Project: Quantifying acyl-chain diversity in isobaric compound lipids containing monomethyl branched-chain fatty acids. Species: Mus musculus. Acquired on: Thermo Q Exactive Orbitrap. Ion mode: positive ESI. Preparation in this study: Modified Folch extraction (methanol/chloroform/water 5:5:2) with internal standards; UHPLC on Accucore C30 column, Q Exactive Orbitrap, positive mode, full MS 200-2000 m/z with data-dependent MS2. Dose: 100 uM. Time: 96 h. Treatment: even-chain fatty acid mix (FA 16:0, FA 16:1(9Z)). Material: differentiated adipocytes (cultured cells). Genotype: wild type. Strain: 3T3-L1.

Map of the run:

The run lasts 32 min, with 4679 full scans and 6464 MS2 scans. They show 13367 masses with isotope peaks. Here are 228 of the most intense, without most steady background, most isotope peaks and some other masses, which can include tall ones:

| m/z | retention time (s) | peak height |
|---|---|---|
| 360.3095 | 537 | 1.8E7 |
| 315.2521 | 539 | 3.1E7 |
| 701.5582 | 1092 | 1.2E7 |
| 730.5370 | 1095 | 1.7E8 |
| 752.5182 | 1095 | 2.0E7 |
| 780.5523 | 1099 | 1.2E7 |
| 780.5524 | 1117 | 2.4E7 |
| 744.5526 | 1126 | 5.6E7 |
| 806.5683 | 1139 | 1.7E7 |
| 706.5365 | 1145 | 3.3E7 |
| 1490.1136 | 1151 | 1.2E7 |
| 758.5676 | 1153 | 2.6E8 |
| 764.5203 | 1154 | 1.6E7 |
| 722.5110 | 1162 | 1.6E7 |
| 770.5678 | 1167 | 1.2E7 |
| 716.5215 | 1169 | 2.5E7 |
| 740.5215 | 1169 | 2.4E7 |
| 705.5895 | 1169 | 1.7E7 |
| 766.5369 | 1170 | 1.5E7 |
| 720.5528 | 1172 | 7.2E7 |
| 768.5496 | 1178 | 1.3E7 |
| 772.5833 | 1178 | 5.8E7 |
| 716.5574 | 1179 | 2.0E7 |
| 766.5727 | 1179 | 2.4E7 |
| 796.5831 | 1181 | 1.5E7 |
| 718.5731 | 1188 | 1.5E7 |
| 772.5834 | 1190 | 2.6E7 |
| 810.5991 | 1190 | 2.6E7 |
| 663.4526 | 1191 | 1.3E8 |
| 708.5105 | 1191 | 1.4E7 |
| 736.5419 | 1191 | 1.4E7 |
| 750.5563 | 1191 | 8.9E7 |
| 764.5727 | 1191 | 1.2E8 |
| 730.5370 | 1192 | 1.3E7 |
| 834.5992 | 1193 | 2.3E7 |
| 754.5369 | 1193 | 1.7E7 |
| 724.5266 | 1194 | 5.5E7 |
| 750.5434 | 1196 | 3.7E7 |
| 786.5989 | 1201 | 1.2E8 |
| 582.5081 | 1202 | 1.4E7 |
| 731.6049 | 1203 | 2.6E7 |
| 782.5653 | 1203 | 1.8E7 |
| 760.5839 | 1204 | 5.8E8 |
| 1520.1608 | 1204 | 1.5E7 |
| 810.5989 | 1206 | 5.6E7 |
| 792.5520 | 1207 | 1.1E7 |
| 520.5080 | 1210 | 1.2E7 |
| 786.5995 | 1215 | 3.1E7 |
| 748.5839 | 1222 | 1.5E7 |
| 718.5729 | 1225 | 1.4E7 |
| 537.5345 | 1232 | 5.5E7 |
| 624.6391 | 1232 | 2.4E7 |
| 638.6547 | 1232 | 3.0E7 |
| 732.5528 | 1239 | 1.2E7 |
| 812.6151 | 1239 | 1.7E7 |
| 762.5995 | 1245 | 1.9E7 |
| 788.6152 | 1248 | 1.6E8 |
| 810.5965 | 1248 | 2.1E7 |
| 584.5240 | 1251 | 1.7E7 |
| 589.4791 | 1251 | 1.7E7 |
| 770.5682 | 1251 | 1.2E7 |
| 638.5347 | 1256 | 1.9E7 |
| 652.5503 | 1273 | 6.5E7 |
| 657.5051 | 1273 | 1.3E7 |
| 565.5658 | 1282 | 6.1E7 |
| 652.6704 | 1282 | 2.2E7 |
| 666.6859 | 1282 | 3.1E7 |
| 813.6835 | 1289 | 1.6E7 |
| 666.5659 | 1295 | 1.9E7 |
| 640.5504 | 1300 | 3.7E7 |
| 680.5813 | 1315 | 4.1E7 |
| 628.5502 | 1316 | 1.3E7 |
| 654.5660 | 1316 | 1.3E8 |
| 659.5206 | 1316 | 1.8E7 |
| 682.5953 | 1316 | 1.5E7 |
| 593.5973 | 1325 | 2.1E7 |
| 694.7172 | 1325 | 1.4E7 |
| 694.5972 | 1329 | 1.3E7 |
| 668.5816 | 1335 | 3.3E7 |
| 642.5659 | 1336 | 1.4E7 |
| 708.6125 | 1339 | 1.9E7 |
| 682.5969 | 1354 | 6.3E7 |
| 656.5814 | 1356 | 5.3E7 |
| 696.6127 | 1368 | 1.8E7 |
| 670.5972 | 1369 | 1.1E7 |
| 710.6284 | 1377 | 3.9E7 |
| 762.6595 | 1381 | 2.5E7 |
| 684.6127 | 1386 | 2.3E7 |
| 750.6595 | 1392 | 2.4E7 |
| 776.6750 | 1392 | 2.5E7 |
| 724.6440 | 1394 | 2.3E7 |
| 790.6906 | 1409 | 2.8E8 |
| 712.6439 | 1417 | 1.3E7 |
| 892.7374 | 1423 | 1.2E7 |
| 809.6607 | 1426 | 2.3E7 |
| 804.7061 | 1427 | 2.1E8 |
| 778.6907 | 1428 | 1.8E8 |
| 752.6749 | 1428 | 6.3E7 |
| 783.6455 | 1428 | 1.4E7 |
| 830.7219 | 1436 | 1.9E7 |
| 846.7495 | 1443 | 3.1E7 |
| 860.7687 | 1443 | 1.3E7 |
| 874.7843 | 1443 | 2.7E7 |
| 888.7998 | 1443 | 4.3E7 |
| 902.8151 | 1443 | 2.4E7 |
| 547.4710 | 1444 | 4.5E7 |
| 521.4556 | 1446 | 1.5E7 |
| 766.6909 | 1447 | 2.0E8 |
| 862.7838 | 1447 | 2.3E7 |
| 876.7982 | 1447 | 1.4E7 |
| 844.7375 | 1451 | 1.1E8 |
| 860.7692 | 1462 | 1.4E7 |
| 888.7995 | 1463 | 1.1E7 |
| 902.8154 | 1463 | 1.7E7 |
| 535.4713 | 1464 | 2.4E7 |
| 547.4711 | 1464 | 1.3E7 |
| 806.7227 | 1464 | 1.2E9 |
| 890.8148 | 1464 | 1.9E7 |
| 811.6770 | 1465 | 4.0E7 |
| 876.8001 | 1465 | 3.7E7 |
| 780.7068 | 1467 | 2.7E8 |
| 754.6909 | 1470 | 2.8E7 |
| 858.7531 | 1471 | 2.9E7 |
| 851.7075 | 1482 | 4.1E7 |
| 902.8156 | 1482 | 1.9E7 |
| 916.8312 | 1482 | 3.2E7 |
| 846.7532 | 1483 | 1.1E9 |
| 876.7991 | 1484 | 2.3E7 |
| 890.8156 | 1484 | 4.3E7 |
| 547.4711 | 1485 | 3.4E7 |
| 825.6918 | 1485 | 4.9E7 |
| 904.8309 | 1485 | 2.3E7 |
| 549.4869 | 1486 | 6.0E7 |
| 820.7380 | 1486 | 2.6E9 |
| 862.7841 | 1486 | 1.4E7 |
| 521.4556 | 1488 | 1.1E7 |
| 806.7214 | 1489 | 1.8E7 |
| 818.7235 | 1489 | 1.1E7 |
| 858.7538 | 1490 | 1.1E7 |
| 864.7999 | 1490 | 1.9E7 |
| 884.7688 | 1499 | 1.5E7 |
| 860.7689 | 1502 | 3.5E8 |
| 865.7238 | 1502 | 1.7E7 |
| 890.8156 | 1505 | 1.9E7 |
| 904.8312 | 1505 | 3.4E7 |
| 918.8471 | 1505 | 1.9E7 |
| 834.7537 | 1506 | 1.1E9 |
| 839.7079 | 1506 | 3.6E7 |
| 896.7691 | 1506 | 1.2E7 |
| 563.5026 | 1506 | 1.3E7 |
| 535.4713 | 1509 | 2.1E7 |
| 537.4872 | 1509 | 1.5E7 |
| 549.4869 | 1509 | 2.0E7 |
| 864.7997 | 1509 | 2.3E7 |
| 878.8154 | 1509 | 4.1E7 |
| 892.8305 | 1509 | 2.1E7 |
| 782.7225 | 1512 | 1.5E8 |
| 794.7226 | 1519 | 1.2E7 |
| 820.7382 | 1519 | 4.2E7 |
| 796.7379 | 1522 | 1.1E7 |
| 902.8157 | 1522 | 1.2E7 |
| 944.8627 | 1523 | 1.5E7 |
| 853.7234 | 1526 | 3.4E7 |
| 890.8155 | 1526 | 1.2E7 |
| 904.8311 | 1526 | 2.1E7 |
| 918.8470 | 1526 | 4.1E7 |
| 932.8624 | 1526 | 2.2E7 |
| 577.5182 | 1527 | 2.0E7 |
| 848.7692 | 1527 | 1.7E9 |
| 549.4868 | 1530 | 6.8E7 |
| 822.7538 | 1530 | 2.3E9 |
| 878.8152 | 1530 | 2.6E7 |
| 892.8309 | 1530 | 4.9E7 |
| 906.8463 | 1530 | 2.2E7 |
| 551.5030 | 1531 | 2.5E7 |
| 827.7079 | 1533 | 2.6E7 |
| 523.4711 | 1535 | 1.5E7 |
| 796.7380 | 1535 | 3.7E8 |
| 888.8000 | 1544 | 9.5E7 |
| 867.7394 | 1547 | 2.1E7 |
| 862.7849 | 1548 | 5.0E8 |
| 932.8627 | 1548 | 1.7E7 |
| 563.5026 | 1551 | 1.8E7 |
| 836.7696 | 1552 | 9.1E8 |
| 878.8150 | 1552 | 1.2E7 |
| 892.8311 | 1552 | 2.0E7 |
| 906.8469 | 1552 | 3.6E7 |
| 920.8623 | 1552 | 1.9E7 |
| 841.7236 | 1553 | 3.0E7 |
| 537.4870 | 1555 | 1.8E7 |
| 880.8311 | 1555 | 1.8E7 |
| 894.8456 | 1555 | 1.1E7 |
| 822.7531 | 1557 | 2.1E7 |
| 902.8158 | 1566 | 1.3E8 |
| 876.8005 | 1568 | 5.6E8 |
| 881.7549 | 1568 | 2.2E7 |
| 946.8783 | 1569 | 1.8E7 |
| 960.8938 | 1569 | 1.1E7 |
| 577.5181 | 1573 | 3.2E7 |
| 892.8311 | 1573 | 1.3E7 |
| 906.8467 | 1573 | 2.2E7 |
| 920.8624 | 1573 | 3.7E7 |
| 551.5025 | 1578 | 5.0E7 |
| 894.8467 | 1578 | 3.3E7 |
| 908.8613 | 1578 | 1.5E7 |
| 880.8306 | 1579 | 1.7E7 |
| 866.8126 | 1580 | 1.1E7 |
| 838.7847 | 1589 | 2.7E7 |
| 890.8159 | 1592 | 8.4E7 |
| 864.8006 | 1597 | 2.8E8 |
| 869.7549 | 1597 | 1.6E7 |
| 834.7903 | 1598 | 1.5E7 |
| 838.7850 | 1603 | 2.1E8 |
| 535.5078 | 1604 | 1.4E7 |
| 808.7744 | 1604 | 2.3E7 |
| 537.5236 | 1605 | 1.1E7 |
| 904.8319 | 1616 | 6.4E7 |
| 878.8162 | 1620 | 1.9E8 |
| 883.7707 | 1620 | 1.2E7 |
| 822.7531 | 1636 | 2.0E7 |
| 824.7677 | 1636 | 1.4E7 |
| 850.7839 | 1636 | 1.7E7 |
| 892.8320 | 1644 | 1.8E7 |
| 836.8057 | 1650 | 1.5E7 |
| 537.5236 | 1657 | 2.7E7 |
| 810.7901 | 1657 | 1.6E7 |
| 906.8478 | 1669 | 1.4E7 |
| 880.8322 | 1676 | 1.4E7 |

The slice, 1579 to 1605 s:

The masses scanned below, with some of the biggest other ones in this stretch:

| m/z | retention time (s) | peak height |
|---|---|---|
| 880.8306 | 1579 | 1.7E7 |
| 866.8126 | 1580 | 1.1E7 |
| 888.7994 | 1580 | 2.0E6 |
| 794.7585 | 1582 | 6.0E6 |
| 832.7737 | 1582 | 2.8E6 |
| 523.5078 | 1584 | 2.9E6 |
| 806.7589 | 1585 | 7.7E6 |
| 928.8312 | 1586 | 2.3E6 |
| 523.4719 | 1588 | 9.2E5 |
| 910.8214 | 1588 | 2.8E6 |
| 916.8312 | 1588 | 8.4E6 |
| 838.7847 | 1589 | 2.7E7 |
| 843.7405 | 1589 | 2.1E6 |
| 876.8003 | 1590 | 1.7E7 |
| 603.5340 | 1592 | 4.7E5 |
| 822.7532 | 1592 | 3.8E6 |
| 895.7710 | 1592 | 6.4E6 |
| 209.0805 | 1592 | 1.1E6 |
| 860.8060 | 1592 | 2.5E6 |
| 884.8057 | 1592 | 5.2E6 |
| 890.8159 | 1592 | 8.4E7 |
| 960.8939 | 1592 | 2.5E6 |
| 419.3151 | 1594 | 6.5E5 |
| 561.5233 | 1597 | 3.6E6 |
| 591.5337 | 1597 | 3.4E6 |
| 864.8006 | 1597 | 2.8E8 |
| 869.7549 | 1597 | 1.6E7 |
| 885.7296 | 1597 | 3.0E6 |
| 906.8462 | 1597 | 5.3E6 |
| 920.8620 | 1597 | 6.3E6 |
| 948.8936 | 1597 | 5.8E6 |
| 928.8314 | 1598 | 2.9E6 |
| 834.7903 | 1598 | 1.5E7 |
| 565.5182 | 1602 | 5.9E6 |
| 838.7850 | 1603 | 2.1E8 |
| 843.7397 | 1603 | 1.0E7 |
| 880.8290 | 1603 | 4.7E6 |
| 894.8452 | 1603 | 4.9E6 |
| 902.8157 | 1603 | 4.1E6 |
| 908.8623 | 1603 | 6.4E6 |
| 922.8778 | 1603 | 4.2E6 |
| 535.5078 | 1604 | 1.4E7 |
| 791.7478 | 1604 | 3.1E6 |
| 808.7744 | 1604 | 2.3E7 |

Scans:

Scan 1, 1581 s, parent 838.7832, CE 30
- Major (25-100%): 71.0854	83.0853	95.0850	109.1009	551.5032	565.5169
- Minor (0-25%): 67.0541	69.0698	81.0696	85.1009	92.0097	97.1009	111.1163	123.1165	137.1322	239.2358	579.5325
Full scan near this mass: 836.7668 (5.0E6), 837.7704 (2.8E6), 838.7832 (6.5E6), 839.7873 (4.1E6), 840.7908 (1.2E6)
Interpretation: [M+NH4]+ of TG 49:0, C52H100O6 (rule-based lipid annotation). Only the total of carbons and double bonds is known.
Assigned peaks: 67.0541: C5H7+; 69.0698: C5H9+; 71.0854: C5H11+; 81.0696: C6H9+; 83.0853: C6H11+; 85.1009: C6H13+; 95.0850: C7H11+; 97.1009: C7H13+; 109.1009: C8H13+; 111.1163: C8H15+; 123.1165: C9H15+; 137.1322: C10H17+; 239.2358: C16H31O+; 551.5032: C35H67O4+; 565.5169: C36H69O4+; 579.5325: C37H71O4+

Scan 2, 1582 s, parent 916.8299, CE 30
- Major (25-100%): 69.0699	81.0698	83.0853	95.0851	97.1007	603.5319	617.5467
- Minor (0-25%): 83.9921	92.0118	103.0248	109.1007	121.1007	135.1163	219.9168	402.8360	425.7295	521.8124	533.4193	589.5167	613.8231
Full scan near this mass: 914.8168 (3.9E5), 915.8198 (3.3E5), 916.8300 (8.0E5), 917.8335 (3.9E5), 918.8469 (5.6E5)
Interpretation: C58H110NO6+; most likely C58H106O6 as [M+NH4]+. No structure assigned.
Assigned peaks: 69.0699: C5H9+; 81.0698: C6H9+; 83.0853: C6H11+; 95.0851: C7H11+; 97.1007: C7H13+; 109.1007: C8H13+; 121.1007: C9H13+; 135.1163: C10H15+; 533.4193: C33H57O5+; 589.5167: C38H69O4+; 603.5319: C39H71O4+; 617.5467: C40H73O4+

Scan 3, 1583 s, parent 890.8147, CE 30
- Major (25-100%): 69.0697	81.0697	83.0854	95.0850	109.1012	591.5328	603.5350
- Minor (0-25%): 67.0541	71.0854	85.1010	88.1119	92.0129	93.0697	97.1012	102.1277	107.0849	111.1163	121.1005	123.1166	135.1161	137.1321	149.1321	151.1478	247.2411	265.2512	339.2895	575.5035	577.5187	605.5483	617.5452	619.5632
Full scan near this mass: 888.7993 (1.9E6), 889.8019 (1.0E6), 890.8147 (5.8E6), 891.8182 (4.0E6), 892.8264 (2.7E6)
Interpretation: [M+NH4]+ of TG 53:2, C56H104O6 (rule-based lipid annotation).
Assigned peaks: 67.0541: C5H7+; 69.0697: C5H9+; 71.0854: C5H11+; 81.0697: C6H9+; 83.0854: C6H11+; 85.1010: C6H13+; 88.1119: C5H14N+; 93.0697: C7H9+; 95.0850: C7H11+; 97.1012: C7H13+; 102.1277: C6H16N+; 107.0849: C8H11+; 109.1012: C8H13+; 111.1163: C8H15+; 121.1005: C9H13+; 123.1166: C9H15+; 135.1161: C10H15+; 137.1321: C10H17+; 149.1321: C11H17+; 151.1478: C11H19+; 247.2411: C18H31+; 265.2512: C18H33O+; 339.2895: C21H39O3+; 575.5035: C37H67O4+; 577.5187: C37H69O4+; 591.5328: C38H71O4+; 603.5350: C39H71O4+; 605.5483: C39H73O4+; 619.5632: C40H75O4+

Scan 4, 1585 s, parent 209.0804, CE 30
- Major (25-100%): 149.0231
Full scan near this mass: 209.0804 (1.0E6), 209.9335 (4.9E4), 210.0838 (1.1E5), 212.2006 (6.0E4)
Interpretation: C11H13O4+; most likely C11H12O4 as [M+H]+. No structure assigned. Class: Benzene and substituted derivatives.
Chance of each structure for C11H12O4 [M+H]+: 0.27 2-propoxycarbonylbenzoic acid, CCCOC(=O)c1ccccc1C(=O)O; 0.73 something else
Assigned peaks: 149.0231: C8H5O3+ loss of C3H8O

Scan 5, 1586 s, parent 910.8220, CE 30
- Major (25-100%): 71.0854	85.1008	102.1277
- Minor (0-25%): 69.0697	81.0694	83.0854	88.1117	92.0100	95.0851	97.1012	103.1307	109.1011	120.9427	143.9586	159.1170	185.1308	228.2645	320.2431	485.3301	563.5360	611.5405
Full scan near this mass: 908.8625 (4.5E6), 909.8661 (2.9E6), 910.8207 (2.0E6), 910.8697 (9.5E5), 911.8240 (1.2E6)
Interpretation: Ion formula C59H108NO5+; adduct and structure open.
Assigned peaks: 69.0697: C5H9+; 71.0854: C5H11+; 81.0694: C6H9+; 83.0854: C6H11+; 85.1008: C6H13+; 95.0851: C7H11+; 97.1012: C7H13+; 109.1011: C8H13+; 159.1170: C12H15+; 320.2431: C16H34NO5+

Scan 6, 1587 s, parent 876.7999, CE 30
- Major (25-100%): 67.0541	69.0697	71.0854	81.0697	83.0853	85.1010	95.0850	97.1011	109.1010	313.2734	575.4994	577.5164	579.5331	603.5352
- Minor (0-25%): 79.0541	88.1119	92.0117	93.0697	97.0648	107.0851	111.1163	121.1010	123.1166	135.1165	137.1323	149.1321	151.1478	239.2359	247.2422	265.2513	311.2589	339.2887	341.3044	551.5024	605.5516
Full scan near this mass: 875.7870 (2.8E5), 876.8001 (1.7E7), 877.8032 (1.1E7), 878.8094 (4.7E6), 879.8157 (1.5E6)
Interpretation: triacylglycerol; TG 52:2; C55H102O6; [M+NH4]+.
Assigned peaks: 67.0541: C5H7+; 69.0697: C5H9+; 71.0854: C5H11+; 79.0541: C6H7+; 81.0697: C6H9+; 83.0853: C6H11+; 85.1010: C6H13+; 88.1119: C5H14N+; 93.0697: C7H9+; 95.0850: C7H11+; 97.0648: C6H9O+; 97.1011: C7H13+; 107.0851: C8H11+; 109.1010: C8H13+; 111.1163: C8H15+; 121.1010: C9H13+; 123.1166: C9H15+; 135.1165: C10H15+; 137.1323: C10H17+; 149.1321: C11H17+; 151.1478: C11H19+; 239.2359: C16H31O+; 247.2422: C18H31+; 265.2513: C18H33O+; 313.2734: C19H37O3+; 339.2887: C21H39O3+; 341.3044: C21H41O3+; 551.5024: C35H67O4+; 577.5164: C37H69O4+; 579.5331: C37H71O4+; 603.5352: C39H71O4+

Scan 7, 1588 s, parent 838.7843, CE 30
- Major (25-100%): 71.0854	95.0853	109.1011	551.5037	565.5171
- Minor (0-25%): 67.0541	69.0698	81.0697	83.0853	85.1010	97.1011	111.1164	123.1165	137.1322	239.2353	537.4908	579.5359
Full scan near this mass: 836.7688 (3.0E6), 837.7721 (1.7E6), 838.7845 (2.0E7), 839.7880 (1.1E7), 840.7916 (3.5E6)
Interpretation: Level 3: TG 49:0 | C52H100O6 | [M+NH4]+.
Assigned peaks: 67.0541: C5H7+; 69.0698: C5H9+; 71.0854: C5H11+; 81.0697: C6H9+; 83.0853: C6H11+; 85.1010: C6H13+; 95.0853: C7H11+; 97.1011: C7H13+; 109.1011: C8H13+; 111.1164: C8H15+; 123.1165: C9H15+; 137.1322: C10H17+; 551.5037: C35H67O4+; 565.5171: C36H69O4+

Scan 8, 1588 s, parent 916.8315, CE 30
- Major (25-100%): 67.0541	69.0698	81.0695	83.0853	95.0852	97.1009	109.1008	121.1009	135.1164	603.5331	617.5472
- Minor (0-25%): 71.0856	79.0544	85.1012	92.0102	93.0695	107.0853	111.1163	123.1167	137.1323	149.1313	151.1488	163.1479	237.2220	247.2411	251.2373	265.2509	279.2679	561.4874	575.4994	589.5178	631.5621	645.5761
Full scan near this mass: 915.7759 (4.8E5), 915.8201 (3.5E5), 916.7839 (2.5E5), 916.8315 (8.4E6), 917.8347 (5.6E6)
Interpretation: Lipid: TG 55:3 (C58H106O6, [M+NH4]+).
Assigned peaks: 67.0541: C5H7+; 69.0698: C5H9+; 71.0856: C5H11+; 79.0544: C6H7+; 81.0695: C6H9+; 83.0853: C6H11+; 85.1012: C6H13+; 93.0695: C7H9+; 95.0852: C7H11+; 97.1009: C7H13+; 107.0853: C8H11+; 109.1008: C8H13+; 111.1163: C8H15+; 121.1009: C9H13+; 123.1167: C9H15+; 135.1164: C10H15+; 137.1323: C10H17+; 149.1313: C11H17+; 163.1479: C12H19+; 247.2411: C18H31+; 251.2373: C17H31O+; 279.2679: C19H35O+; 561.4874: C36H65O4+; 589.5178: C38H69O4+; 603.5331: C39H71O4+; 617.5472: C40H73O4+

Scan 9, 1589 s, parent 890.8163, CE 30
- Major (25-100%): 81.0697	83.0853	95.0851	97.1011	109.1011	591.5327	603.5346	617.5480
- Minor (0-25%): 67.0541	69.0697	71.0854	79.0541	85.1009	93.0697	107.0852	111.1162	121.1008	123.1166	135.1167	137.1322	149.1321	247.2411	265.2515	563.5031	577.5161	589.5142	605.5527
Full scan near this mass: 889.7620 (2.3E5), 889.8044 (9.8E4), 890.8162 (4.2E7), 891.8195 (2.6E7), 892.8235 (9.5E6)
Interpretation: [M+NH4]+ of TG 53:2, C56H104O6 (rule-based lipid annotation). Sum composition; the individual chains are not resolved.
Assigned peaks: 67.0541: C5H7+; 69.0697: C5H9+; 71.0854: C5H11+; 79.0541: C6H7+; 81.0697: C6H9+; 83.0853: C6H11+; 85.1009: C6H13+; 93.0697: C7H9+; 95.0851: C7H11+; 97.1011: C7H13+; 107.0852: C8H11+; 109.1011: C8H13+; 111.1162: C8H15+; 121.1008: C9H13+; 123.1166: C9H15+; 135.1167: C10H15+; 137.1322: C10H17+; 149.1321: C11H17+; 247.2411: C18H31+; 265.2515: C18H33O+; 563.5031: C36H67O4+; 577.5161: C37H69O4+; 591.5327: C38H71O4+; 603.5346: C39H71O4+; 617.5480: C40H73O4+

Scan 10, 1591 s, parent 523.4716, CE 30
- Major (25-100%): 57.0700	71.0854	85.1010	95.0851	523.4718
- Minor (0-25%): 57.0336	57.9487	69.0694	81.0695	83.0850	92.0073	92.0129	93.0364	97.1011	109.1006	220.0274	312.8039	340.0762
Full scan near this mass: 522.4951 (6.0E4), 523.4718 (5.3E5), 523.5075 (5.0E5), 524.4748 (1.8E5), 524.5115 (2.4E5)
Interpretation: Ion formula C33H63O4+; adduct and structure open.
Assigned peaks: 57.0336: C3H5O+; 57.0700: C4H9+; 69.0694: C5H9+; 71.0854: C5H11+; 81.0695: C6H9+; 83.0850: C6H11+; 85.1010: C6H13+; 95.0851: C7H11+; 97.1011: C7H13+; 109.1006: C8H13+; 523.4718: C33H63O4+ (precursor)

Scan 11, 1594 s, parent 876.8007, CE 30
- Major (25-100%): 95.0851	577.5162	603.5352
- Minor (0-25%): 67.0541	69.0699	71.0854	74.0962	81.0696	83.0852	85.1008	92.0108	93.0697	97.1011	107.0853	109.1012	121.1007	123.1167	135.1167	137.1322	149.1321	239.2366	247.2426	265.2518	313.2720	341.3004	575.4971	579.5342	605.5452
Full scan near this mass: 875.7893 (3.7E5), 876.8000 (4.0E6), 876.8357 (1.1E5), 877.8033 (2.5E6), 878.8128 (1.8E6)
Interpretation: Lipid: TG 52:2 (C55H102O6, [M+NH4]+).
Assigned peaks: 67.0541: C5H7+; 69.0699: C5H9+; 71.0854: C5H11+; 74.0962: C4H12N+; 81.0696: C6H9+; 83.0852: C6H11+; 85.1008: C6H13+; 93.0697: C7H9+; 95.0851: C7H11+; 97.1011: C7H13+; 107.0853: C8H11+; 109.1012: C8H13+; 121.1007: C9H13+; 123.1167: C9H15+; 135.1167: C10H15+; 137.1322: C10H17+; 149.1321: C11H17+; 239.2366: C16H31O+; 265.2518: C18H33O+; 313.2720: C19H37O3+; 577.5162: C37H69O4+; 579.5342: C37H71O4+; 603.5352: C39H71O4+

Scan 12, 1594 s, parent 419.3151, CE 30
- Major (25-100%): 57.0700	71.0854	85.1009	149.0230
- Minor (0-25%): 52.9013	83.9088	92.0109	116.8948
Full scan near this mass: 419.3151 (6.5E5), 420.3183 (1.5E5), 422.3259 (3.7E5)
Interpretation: Ion formula C26H43O4+; adduct and structure open.
Assigned peaks: 57.0700: C4H9+; 71.0854: C5H11+; 85.1009: C6H13+; 149.0230: C8H5O3+

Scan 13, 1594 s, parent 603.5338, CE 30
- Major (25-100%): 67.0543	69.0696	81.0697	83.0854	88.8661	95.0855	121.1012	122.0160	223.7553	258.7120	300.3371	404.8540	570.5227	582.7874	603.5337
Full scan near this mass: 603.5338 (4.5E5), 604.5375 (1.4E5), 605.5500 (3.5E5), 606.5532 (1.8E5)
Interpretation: C39H71O4+; most likely C39H72O5 as [M+H-H2O]+. No structure assigned. Class: Glycerolipids.
Assigned peaks: 67.0543: C5H7+; 69.0696: C5H9+; 81.0697: C6H9+; 83.0854: C6H11+; 95.0855: C7H11+; 121.1012: C9H13+; 603.5337: C39H71O4+ (precursor)

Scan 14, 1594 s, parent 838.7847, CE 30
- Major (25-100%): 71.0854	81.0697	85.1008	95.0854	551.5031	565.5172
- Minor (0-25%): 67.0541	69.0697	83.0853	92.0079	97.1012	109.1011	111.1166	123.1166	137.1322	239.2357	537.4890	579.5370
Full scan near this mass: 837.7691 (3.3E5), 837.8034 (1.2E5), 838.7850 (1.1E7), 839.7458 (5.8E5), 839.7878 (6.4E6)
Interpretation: Lipid: TG 49:0 (C52H100O6, [M+NH4]+). Only the total of carbons and double bonds is known.
Assigned peaks: 67.0541: C5H7+; 69.0697: C5H9+; 71.0854: C5H11+; 81.0697: C6H9+; 83.0853: C6H11+; 85.1008: C6H13+; 95.0854: C7H11+; 97.1012: C7H13+; 109.1011: C8H13+; 111.1166: C8H15+; 123.1166: C9H15+; 137.1322: C10H17+; 239.2357: C16H31O+; 551.5031: C35H67O4+; 565.5172: C36H69O4+

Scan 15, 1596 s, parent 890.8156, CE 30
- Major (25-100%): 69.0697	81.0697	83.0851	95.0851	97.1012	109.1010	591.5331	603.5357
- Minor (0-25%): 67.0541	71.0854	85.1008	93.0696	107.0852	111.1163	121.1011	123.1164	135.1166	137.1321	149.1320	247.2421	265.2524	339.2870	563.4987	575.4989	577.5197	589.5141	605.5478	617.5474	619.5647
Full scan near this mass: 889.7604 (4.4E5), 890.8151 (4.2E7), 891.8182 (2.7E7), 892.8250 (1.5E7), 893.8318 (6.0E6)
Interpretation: Lipid: TG 53:2 (C56H104O6, [M+NH4]+).
Assigned peaks: 67.0541: C5H7+; 69.0697: C5H9+; 71.0854: C5H11+; 81.0697: C6H9+; 83.0851: C6H11+; 85.1008: C6H13+; 93.0696: C7H9+; 95.0851: C7H11+; 97.1012: C7H13+; 107.0852: C8H11+; 109.1010: C8H13+; 111.1163: C8H15+; 121.1011: C9H13+; 123.1164: C9H15+; 135.1166: C10H15+; 137.1321: C10H17+; 149.1320: C11H17+; 247.2421: C18H31+; 265.2524: C18H33O+; 591.5331: C38H71O4+; 605.5478: C39H73O4+; 617.5474: C40H73O4+; 619.5647: C40H75O4+

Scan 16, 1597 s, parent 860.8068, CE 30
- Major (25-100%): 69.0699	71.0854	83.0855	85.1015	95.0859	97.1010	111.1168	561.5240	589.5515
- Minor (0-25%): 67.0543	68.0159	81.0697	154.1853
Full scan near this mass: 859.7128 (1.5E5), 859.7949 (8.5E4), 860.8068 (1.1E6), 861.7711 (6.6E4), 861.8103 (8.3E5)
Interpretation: C55H106NO5+; most likely C55H102O5 as [M+NH4]+. No structure assigned.
Assigned peaks: 67.0543: C5H7+; 69.0699: C5H9+; 71.0854: C5H11+; 81.0697: C6H9+; 83.0855: C6H11+; 85.1015: C6H13+; 95.0859: C7H11+; 97.1010: C7H13+; 111.1168: C8H15+; 561.5240: C37H69O3+

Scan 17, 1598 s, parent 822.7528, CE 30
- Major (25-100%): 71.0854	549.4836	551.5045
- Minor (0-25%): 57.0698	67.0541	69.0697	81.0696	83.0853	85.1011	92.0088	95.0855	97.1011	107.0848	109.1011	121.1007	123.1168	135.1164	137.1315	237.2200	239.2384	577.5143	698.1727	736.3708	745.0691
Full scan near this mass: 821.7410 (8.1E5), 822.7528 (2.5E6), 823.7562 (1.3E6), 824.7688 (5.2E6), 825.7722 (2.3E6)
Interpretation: [M+NH4]+ of TG 48:1, C51H96O6 (rule-based lipid annotation).
Assigned peaks: 57.0698: C4H9+; 67.0541: C5H7+; 69.0697: C5H9+; 71.0854: C5H11+; 81.0696: C6H9+; 83.0853: C6H11+; 85.1011: C6H13+; 95.0855: C7H11+; 97.1011: C7H13+; 107.0848: C8H11+; 109.1011: C8H13+; 121.1007: C9H13+; 123.1168: C9H15+; 135.1164: C10H15+; 137.1315: C10H17+; 237.2200: C16H29O+

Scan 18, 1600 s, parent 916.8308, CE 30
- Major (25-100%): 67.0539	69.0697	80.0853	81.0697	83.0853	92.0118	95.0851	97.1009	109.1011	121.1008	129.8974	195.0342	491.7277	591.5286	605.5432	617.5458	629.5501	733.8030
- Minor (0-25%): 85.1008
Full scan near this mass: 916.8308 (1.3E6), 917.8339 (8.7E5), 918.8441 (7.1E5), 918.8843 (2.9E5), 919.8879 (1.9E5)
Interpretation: Ion formula C58H110NO6+; adduct and structure open. Class: Glycerolipids.
Assigned peaks: 67.0539: C5H7+; 69.0697: C5H9+; 81.0697: C6H9+; 83.0853: C6H11+; 85.1008: C6H13+; 95.0851: C7H11+; 97.1009: C7H13+; 109.1011: C8H13+; 121.1008: C9H13+; 629.5501: C41H73O4+

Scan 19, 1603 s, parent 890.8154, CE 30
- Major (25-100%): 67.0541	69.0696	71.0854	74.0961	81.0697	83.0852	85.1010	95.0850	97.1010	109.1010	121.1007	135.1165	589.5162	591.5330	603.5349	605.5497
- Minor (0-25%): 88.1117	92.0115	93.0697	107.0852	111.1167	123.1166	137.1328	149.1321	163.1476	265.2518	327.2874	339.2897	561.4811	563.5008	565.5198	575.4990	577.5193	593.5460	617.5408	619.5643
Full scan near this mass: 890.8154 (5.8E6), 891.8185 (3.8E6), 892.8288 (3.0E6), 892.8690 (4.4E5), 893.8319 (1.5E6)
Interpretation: Ion formula C56H108NO6+; adduct and structure open. Class: Glycerolipids.
Assigned peaks: 67.0541: C5H7+; 69.0696: C5H9+; 71.0854: C5H11+; 81.0697: C6H9+; 83.0852: C6H11+; 85.1010: C6H13+; 93.0697: C7H9+; 95.0850: C7H11+; 97.1010: C7H13+; 107.0852: C8H11+; 109.1010: C8H13+; 111.1167: C8H15+; 121.1007: C9H13+; 123.1166: C9H15+; 135.1165: C10H15+; 137.1328: C10H17+; 149.1321: C11H17+; 163.1476: C12H19+; 265.2518: C18H33O+; 327.2874: C20H39O3+; 339.2897: C21H39O3+; 563.5008: C36H67O4+; 577.5193: C37H69O4+; 589.5162: C38H69O4+; 591.5330: C38H71O4+; 603.5349: C39H71O4+; 605.5497: C39H73O4+; 619.5643: C40H75O4+

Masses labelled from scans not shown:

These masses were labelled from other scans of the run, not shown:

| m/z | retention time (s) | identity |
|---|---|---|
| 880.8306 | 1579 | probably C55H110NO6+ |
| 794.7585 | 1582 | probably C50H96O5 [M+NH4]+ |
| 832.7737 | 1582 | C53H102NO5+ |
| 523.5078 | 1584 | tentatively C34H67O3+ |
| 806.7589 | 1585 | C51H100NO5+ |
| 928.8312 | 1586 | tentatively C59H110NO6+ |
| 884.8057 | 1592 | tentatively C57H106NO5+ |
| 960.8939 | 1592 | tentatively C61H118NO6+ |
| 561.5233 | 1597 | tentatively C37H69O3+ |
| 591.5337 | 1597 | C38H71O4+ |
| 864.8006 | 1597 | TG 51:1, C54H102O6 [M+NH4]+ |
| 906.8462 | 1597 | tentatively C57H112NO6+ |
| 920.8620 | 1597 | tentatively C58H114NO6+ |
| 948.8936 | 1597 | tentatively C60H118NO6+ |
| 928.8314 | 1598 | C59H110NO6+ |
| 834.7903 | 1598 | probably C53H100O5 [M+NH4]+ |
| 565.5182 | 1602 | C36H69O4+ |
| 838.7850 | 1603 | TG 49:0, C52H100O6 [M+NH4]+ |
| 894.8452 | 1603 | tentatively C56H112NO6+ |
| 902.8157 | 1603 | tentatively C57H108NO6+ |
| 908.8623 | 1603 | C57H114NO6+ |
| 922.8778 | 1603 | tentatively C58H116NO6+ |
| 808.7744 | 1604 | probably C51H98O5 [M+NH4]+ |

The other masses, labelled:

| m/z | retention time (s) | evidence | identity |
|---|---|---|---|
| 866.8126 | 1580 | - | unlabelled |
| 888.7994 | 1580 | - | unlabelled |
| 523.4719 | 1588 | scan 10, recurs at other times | C33H63O4+ (perhaps background, or a peak's tail) |
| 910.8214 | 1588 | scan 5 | C59H108NO5+ |
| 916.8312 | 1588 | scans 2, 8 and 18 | TG 55:3, C58H106O6 [M+NH4]+ |
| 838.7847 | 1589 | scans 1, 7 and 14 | TG 49:0, C52H100O6 [M+NH4]+ |
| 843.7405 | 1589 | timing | probably [M+Na]+ of the molecule that gives 838.7847 (TG 49:0) |
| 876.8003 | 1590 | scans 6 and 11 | TG 52:2, C55H102O6 [M+NH4]+ |
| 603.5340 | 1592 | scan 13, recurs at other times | probably C39H72O5 [M+H-H2O]+ (perhaps background, or a peak's tail) |
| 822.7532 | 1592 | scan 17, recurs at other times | TG 48:1, C51H96O6 [M+NH4]+ (perhaps background, or a peak's tail) |
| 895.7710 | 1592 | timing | probably [M+Na]+ of the molecule that gives 890.8159 (TG 53:2) |
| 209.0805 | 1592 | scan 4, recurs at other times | probably C11H12O4 [M+H]+ (perhaps background, or a peak's tail) |
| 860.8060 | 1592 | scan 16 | probably C55H102O5 [M+NH4]+ |
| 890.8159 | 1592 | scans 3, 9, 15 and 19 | TG 53:2, C56H104O6 [M+NH4]+ |
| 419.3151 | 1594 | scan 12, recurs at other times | C26H43O4+ (perhaps background, or a peak's tail) |
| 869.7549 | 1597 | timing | probably [M+Na]+ of the molecule that gives 864.8006 (TG 51:1) |
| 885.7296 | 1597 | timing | probably [M+K]+ of the molecule that gives 864.8006 (TG 51:1) |
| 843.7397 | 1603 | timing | probably [M+Na]+ of the molecule that gives 838.7850 (TG 49:0) |
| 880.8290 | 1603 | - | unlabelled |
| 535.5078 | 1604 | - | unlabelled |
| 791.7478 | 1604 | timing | probably [M+H]+ of the molecule that gives 808.7744 (C51H98O5) |

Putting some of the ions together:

- At 1589 s, 2 masses probably come from one molecule, TG 49:0 (C52H100O6): 838.7847 [M+NH4]+ and 843.7405 [M+Na]+.
- At 1592 s, 2 masses probably come from one molecule, TG 53:2 (C56H104O6): 890.8159 [M+NH4]+ and 895.7710 [M+Na]+.
- At 1597 s, 3 masses probably come from one molecule, TG 51:1 (C54H102O6): 864.8006 [M+NH4]+, 869.7549 [M+Na]+ and 885.7296 [M+K]+.
- At 1603 s, 2 masses probably come from one molecule, TG 49:0 (C52H100O6): 838.7850 [M+NH4]+ and 843.7397 [M+Na]+.
- At 1604 s, 2 masses probably come from one molecule, C51H98O5: 808.7744 [M+NH4]+ and 791.7478 [M+H]+.